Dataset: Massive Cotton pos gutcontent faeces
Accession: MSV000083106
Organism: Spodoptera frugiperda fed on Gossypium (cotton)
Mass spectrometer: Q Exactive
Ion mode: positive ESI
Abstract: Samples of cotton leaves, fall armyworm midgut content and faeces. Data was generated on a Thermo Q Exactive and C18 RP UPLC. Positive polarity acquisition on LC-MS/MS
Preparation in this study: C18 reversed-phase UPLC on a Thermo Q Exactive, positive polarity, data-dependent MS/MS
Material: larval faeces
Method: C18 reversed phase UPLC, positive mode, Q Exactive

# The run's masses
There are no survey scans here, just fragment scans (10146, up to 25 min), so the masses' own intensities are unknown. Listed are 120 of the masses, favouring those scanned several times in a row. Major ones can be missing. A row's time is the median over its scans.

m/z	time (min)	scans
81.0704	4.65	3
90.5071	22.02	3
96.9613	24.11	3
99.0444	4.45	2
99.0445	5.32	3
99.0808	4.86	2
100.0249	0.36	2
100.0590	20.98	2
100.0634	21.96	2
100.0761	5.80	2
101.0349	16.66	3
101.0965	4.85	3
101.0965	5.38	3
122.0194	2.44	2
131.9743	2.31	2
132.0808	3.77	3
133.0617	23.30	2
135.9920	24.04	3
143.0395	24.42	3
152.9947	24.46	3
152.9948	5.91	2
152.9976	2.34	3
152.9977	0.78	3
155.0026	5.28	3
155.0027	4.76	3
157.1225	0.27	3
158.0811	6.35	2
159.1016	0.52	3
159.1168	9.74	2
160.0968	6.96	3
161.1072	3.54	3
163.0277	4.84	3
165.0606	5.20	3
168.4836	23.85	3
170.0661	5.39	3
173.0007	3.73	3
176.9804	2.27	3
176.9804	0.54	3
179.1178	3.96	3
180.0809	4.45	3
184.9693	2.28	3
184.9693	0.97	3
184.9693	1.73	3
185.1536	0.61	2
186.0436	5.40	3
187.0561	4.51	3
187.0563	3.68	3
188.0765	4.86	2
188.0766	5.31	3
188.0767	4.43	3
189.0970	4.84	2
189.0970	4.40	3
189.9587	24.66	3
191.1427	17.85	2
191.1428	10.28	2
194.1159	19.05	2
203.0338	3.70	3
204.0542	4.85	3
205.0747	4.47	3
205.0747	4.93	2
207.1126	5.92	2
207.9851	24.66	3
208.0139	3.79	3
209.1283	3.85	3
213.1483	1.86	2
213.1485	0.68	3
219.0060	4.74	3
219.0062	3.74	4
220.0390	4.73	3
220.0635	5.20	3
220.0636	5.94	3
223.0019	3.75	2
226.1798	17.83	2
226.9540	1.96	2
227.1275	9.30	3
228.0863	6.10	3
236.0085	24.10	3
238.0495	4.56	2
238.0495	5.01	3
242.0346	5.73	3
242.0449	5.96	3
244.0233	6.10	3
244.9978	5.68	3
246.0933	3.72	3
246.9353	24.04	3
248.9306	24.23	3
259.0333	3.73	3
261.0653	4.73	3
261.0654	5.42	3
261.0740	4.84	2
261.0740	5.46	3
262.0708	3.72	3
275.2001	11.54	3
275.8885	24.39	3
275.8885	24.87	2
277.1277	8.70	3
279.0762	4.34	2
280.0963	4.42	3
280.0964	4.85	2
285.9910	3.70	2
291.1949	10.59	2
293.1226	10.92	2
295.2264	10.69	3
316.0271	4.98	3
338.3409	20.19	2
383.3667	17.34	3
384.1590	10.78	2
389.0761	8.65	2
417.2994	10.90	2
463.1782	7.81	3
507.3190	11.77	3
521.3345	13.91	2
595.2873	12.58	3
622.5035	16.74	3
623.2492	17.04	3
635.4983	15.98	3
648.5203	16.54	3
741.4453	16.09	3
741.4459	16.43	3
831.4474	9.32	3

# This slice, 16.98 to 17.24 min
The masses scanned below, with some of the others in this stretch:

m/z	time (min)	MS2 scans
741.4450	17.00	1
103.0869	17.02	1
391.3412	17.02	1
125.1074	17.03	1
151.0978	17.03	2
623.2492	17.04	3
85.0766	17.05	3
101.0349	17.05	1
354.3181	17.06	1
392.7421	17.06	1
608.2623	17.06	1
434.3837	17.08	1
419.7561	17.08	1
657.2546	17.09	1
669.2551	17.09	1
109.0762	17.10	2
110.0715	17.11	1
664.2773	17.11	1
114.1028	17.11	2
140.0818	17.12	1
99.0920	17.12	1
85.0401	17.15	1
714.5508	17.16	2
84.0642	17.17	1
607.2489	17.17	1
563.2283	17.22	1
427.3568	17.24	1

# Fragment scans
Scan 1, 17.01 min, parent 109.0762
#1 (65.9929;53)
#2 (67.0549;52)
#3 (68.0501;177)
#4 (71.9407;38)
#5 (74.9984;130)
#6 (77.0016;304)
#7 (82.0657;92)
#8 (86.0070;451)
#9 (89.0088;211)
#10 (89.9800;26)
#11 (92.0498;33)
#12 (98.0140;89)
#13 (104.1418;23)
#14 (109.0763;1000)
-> Best ion formula, uncertain: C6H9N2+. The call may need more than this one scan.

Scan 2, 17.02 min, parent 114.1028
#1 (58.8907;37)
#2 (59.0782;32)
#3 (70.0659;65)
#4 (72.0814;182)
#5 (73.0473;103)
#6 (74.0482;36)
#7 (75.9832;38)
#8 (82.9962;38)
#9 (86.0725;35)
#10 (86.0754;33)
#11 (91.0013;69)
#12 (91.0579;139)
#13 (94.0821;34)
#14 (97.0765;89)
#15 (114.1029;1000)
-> Ion formula C5H12N3+; adduct and structure open. A better scan would help confirm this.

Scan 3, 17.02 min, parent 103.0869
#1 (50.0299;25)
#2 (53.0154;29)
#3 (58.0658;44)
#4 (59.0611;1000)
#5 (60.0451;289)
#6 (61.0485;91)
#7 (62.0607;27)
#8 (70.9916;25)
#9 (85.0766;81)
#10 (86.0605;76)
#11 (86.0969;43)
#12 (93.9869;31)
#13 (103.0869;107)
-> Ion C4H11N2O+, likely [M+H]+ of C4H10N2O; structure open. Estimated probability 0.90.
Annotated peaks: 58.0658: C3H8N+ (CH3NO lost) | 59.0611: C2H7N2+ (C2H4O lost) | 60.0451: C2H6NO+ (C2H5N lost) | 85.0766: C4H9N2+ (H2O lost) | 86.0605: C4H8NO+ (NH3 lost) | 103.0869: precursor
Chance of each structure for C4H10N2O [M+H]+: 0.09 2,5-dimethyl-1,3,4-oxadiazolidine, CC1NNC(C)O1 | 0.03 3,5-dimethyl-1,2,4-oxadiazolidine, CC1NOC(C)N1 | 0.88 other

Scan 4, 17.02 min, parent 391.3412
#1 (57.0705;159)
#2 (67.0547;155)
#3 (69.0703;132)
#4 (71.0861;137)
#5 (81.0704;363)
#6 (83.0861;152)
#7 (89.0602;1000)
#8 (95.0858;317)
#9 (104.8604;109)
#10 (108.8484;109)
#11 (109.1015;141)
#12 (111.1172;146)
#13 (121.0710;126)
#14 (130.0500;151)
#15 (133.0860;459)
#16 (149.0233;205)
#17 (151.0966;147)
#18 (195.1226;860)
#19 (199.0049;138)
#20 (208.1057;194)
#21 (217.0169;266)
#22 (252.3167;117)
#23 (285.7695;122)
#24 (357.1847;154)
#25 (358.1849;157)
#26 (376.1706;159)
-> Ion C22H47O5+, likely [M+H]+ of C22H46O5; structure open. Estimated probability 0.81.
Annotated peaks: 57.0705: C4H9+ | 67.0547: C5H7+ | 69.0703: C5H9+ | 71.0861: C5H11+ | 81.0704: C6H9+ | 83.0861: C6H11+ | 95.0858: C7H11+ | 109.1015: C8H13+ | 111.1172: C8H15+ | 151.0966: C6H15O4+ | 195.1226: C8H19O5+
Chance of each structure for C22H46O5 [M+H]+: 0.38 2-[2-[2-(2-tetradecoxyethoxy)ethoxy]ethoxy]ethanol, CCCCCCCCCCCCCCOCCOCCOCCOCCO | 0.06 2-[2-[2-(2-tetradecan-6-yloxyethoxy)ethoxy]ethoxy]ethanol, CCCCCCCCC(CCCCC)OCCOCCOCCOCCO | 0.03 2-[2-[2-(2-tetradecan-7-yloxyethoxy)ethoxy]ethoxy]ethanol, CCCCCCCC(CCCCCC)OCCOCCOCCOCCO | 0.03 1-[2-[2-(2-hydroxyethoxy)ethoxy]ethoxy]hexadecan-2-ol, CCCCCCCCCCCCCCC(O)COCCOCCOCCO | 0.50 other

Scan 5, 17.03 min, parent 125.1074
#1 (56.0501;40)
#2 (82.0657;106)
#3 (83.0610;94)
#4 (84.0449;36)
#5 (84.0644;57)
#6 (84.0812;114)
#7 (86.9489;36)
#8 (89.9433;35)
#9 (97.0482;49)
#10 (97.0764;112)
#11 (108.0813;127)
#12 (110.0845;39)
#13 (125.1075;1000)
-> Ion formula C7H13N2+; adduct and structure open. Estimated probability 0.98.
Annotated peaks: 56.0501: C3H6N+ (C4H7N lost) | 82.0657: C5H8N+ (C2H5N lost) | 83.0610: C4H7N2+ (C3H6 lost) | 84.0812: C5H10N+ (C2H3N lost) | 97.0764: C5H9N2+ (C2H4 lost) | 108.0813: C7H10N+ (NH3 lost) | 125.1075: precursor

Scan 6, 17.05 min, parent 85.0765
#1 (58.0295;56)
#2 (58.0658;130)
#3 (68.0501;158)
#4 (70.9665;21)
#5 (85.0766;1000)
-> Ion C4H9N2+, likely [M+H]+ of C4H8N2; structure open. Estimated probability 0.84.
Annotated peaks: 58.0658: C3H8N+ (HCN lost) | 68.0501: C4H6N+ (NH3 lost) | 85.0766: precursor

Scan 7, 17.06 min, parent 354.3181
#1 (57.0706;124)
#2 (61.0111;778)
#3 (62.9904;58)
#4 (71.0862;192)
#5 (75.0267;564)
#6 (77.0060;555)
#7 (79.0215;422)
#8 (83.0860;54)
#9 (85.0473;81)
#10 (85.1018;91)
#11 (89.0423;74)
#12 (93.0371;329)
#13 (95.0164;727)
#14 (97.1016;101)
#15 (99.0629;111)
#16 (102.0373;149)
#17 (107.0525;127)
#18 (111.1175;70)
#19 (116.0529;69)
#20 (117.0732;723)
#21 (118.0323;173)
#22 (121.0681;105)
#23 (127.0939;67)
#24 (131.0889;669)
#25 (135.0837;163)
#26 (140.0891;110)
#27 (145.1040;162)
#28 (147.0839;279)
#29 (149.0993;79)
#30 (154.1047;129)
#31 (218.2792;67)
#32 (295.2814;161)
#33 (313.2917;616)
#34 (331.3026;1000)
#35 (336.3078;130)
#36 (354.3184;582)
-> Mass differences fit H2O to 336.3078. Small ions: 111.1175 C8H15+, 97.1016 C7H13+, 85.1018 C6H13+, 83.0860 C6H11+, 71.0862 C5H11+, 57.0706 C4H9+.

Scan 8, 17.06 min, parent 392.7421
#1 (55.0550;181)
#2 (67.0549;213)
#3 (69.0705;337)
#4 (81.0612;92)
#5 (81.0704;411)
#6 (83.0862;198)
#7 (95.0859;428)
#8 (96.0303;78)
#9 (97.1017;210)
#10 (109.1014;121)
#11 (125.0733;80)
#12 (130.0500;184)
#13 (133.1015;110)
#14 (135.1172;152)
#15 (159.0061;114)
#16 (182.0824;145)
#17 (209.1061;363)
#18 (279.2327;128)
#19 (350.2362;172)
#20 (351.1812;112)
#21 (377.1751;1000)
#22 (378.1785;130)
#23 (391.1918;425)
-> Small ions: 135.1172 C10H15+, 133.1015 C10H13+, 130.0500 C5H8NO3+, 109.1014 C8H13+, 97.1017 C7H13+, 95.0859 C7H11+, 83.0862 C6H11+, 81.0704 C6H9+, 69.0705 C5H9+, 67.0549 C5H7+.

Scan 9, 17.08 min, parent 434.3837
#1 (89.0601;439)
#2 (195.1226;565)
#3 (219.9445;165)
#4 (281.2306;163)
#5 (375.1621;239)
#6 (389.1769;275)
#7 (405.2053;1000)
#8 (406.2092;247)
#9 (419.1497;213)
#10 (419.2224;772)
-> Best ion formula, uncertain: C24H52NO5+.

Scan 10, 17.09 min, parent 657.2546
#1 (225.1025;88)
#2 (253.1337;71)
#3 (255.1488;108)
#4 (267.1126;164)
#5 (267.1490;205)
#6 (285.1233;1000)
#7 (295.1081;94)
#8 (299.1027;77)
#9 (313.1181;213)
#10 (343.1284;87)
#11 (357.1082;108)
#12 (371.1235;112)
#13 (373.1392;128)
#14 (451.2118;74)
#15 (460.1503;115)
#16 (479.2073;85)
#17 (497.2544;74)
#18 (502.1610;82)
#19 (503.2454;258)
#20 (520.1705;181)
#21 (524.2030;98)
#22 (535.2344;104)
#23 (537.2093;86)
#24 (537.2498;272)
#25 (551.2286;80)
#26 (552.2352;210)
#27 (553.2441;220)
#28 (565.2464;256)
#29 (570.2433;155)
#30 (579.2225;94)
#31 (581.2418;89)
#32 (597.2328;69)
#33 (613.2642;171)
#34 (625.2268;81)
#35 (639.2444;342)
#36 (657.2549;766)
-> Best ion formula, uncertain: C35H37N4O9+. Estimated probability 0.57.
Annotated peaks: 225.1025: C14H13N2O+ | 253.1337: C16H17N2O+ | 267.1126: C16H15N2O2+ | 267.1490: C17H19N2O+ | 285.1233: C16H17N2O3+ | 295.1081: C17H15N2O3+ | 299.1027: C16H15N2O4+ | 313.1181: C17H17N2O4+ | 343.1284: C18H19N2O5+ | 357.1082: C18H17N2O6+ | 371.1235: C19H19N2O6+ | 373.1392: C19H21N2O6+ | 451.2118: C27H31O6+ | 460.1503: C25H22N3O6+ | 502.1610: C27H24N3O7+ | 524.2030: C27H30N3O8+ | 552.2352: C29H34N3O8+ | 581.2418: C33H33N4O6+ (C2H4O3 lost) | 639.2444: C35H35N4O8+ (H2O lost) | 657.2549: precursor

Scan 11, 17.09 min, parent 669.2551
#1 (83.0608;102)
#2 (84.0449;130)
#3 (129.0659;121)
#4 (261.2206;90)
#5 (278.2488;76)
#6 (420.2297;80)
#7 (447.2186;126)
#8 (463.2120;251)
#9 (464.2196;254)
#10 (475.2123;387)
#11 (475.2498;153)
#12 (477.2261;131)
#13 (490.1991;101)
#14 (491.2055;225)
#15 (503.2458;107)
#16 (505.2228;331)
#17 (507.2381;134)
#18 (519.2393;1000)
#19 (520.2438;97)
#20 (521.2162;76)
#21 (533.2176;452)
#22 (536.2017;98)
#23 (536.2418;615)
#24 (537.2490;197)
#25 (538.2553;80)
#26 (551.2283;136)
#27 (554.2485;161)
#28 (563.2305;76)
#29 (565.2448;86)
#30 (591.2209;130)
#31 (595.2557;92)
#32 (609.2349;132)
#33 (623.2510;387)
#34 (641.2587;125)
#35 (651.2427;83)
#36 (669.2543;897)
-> Formula candidates: C35H32F3N8O3+, score 0.63; C36H37N4O9+, score 0.36. Top candidate: [M+H]+ of C35H31F3N8O3. Under C35H32F3N8O3+: assigned product ions: 641.2587 C34H32F3N8O2+, 623.2510 C34H30F3N8O+, 609.2349 C33H28F3N8O+, 536.2418 C30H30N7O3+, 463.2120 C27H26F3N4+, 420.2297 C25H30N3O3+, 129.0659 C5H9N2O2+, 84.0449 C4H6NO+, 83.0608 C4H7N2+. Mass differences fit CH2O2 to 623.2510, C2H4O2 to 609.2349.

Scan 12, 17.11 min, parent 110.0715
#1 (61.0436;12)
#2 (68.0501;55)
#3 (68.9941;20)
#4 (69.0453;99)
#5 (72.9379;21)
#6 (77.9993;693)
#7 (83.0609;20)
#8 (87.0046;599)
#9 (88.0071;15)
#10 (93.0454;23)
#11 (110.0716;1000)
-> Best ion formula, uncertain: C5H8N3+. A better scan would help confirm this. Much of the strong signal is not assigned to this ion.

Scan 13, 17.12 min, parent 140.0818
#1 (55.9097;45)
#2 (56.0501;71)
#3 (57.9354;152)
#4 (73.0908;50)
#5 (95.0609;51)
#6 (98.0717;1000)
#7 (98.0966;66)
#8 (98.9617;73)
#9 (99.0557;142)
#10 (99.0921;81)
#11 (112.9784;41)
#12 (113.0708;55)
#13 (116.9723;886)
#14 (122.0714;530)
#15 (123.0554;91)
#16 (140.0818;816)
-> Ion C6H10N3O+, likely [M+H]+ of C6H9N3O; structure open. Estimated probability 0.96.
Annotated peaks: 56.0501: C3H6N+ (C3H4N2O lost) | 95.0609: C5H7N2+ (CH3NO lost) | 98.0717: C4H8N3+ (C2H2O lost) | 99.0557: C4H7N2O+ (C2H3N lost) | 113.0708: C5H9N2O+ (HCN lost) | 122.0714: C6H8N3+ (H2O lost) | 123.0554: C6H7N2O+ (NH3 lost) | 140.0818: precursor

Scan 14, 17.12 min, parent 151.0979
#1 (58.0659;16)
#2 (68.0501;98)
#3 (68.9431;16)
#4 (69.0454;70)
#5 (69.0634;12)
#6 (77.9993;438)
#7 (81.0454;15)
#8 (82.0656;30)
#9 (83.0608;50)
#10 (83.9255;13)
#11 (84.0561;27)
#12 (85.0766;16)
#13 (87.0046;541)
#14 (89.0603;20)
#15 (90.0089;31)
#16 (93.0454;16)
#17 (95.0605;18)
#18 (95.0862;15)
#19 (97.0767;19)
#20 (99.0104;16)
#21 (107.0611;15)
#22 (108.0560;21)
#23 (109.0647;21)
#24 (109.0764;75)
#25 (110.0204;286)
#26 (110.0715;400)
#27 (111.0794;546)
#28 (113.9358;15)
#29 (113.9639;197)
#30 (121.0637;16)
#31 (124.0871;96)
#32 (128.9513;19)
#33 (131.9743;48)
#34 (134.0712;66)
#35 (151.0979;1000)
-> Ion formula C7H11N4+; adduct and structure open.

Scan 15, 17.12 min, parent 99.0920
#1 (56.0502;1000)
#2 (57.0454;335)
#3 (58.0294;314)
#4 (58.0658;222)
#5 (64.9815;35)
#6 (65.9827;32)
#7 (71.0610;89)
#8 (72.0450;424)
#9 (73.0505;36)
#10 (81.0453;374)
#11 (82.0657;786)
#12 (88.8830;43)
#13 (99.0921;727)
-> Ion formula C5H11N2+; adduct and structure open. Estimated probability 0.99.
Annotated peaks: 56.0502: C3H6N+ (C2H5N lost) | 57.0454: C2H5N2+ (C3H6 lost) | 58.0658: C3H8N+ (C2H3N lost) | 71.0610: C3H7N2+ (C2H4 lost) | 82.0657: C5H8N+ (NH3 lost) | 99.0921: precursor

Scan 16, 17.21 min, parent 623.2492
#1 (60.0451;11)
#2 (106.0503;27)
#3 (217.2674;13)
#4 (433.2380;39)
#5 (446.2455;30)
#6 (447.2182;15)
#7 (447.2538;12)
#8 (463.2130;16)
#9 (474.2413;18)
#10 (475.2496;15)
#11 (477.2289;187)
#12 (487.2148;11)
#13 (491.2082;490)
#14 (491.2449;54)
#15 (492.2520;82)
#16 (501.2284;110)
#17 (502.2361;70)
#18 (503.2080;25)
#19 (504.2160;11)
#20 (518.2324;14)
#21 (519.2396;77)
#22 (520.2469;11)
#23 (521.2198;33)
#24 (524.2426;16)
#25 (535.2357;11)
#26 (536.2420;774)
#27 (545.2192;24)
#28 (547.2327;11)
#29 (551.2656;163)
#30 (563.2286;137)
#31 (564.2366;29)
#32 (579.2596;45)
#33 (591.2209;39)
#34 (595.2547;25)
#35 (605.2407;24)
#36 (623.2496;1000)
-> Formula candidates: C34H39O11+, score 0.88; C35H35N4O7+, score 0.10. Top candidate: [M+H]+ of C34H38O11. Under C34H39O11+: fragment formulas: 579.2596 C33H39O9+, 563.2286 C32H35O9+, 551.2656 C32H39O8+, 521.2198 C30H33O8+, 519.2396 C31H35O7+, 501.2284 C31H33O6+, 491.2449 C30H35O6+, 491.2082 C29H31O7+, 477.2289 C29H33O6+, 433.2380 C28H33O4+. Mass differences fit C2H4O2 to 563.2286, C5H8O4 to 491.2082.

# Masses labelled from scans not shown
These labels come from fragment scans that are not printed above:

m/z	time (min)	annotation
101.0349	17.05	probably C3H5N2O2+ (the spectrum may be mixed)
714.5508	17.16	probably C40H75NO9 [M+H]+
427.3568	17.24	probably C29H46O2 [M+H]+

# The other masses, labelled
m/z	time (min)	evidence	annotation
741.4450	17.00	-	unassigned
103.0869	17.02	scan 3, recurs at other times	probably C4H10N2O [M+H]+ (perhaps background, or a peak's tail)
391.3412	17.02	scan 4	probably C22H46O5 [M+H]+
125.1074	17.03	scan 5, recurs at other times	C7H13N2+ (perhaps background, or a peak's tail)
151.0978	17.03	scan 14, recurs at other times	probably C7H11N4+ (perhaps background, or a peak's tail)
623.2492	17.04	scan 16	unassigned
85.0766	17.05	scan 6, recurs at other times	probably C4H8N2 [M+H]+ (perhaps background, or a peak's tail)
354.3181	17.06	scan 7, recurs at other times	unassigned (perhaps background, or a peak's tail)
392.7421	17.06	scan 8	unassigned
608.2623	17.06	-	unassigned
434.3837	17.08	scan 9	tentatively C24H52NO5+
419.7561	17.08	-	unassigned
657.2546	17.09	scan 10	tentatively C35H37N4O9+
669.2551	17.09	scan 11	unassigned
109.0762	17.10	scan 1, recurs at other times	tentatively C6H9N2+ (perhaps background, or a peak's tail)
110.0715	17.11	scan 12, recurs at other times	tentatively C5H8N3+ (the spectrum may be mixed) (perhaps background, or a peak's tail)
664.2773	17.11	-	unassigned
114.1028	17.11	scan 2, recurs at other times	probably C5H12N3+ (perhaps background, or a peak's tail)
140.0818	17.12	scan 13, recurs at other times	probably C6H9N3O [M+H]+ (perhaps background, or a peak's tail)
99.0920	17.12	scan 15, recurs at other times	C5H11N2+ (perhaps background, or a peak's tail)
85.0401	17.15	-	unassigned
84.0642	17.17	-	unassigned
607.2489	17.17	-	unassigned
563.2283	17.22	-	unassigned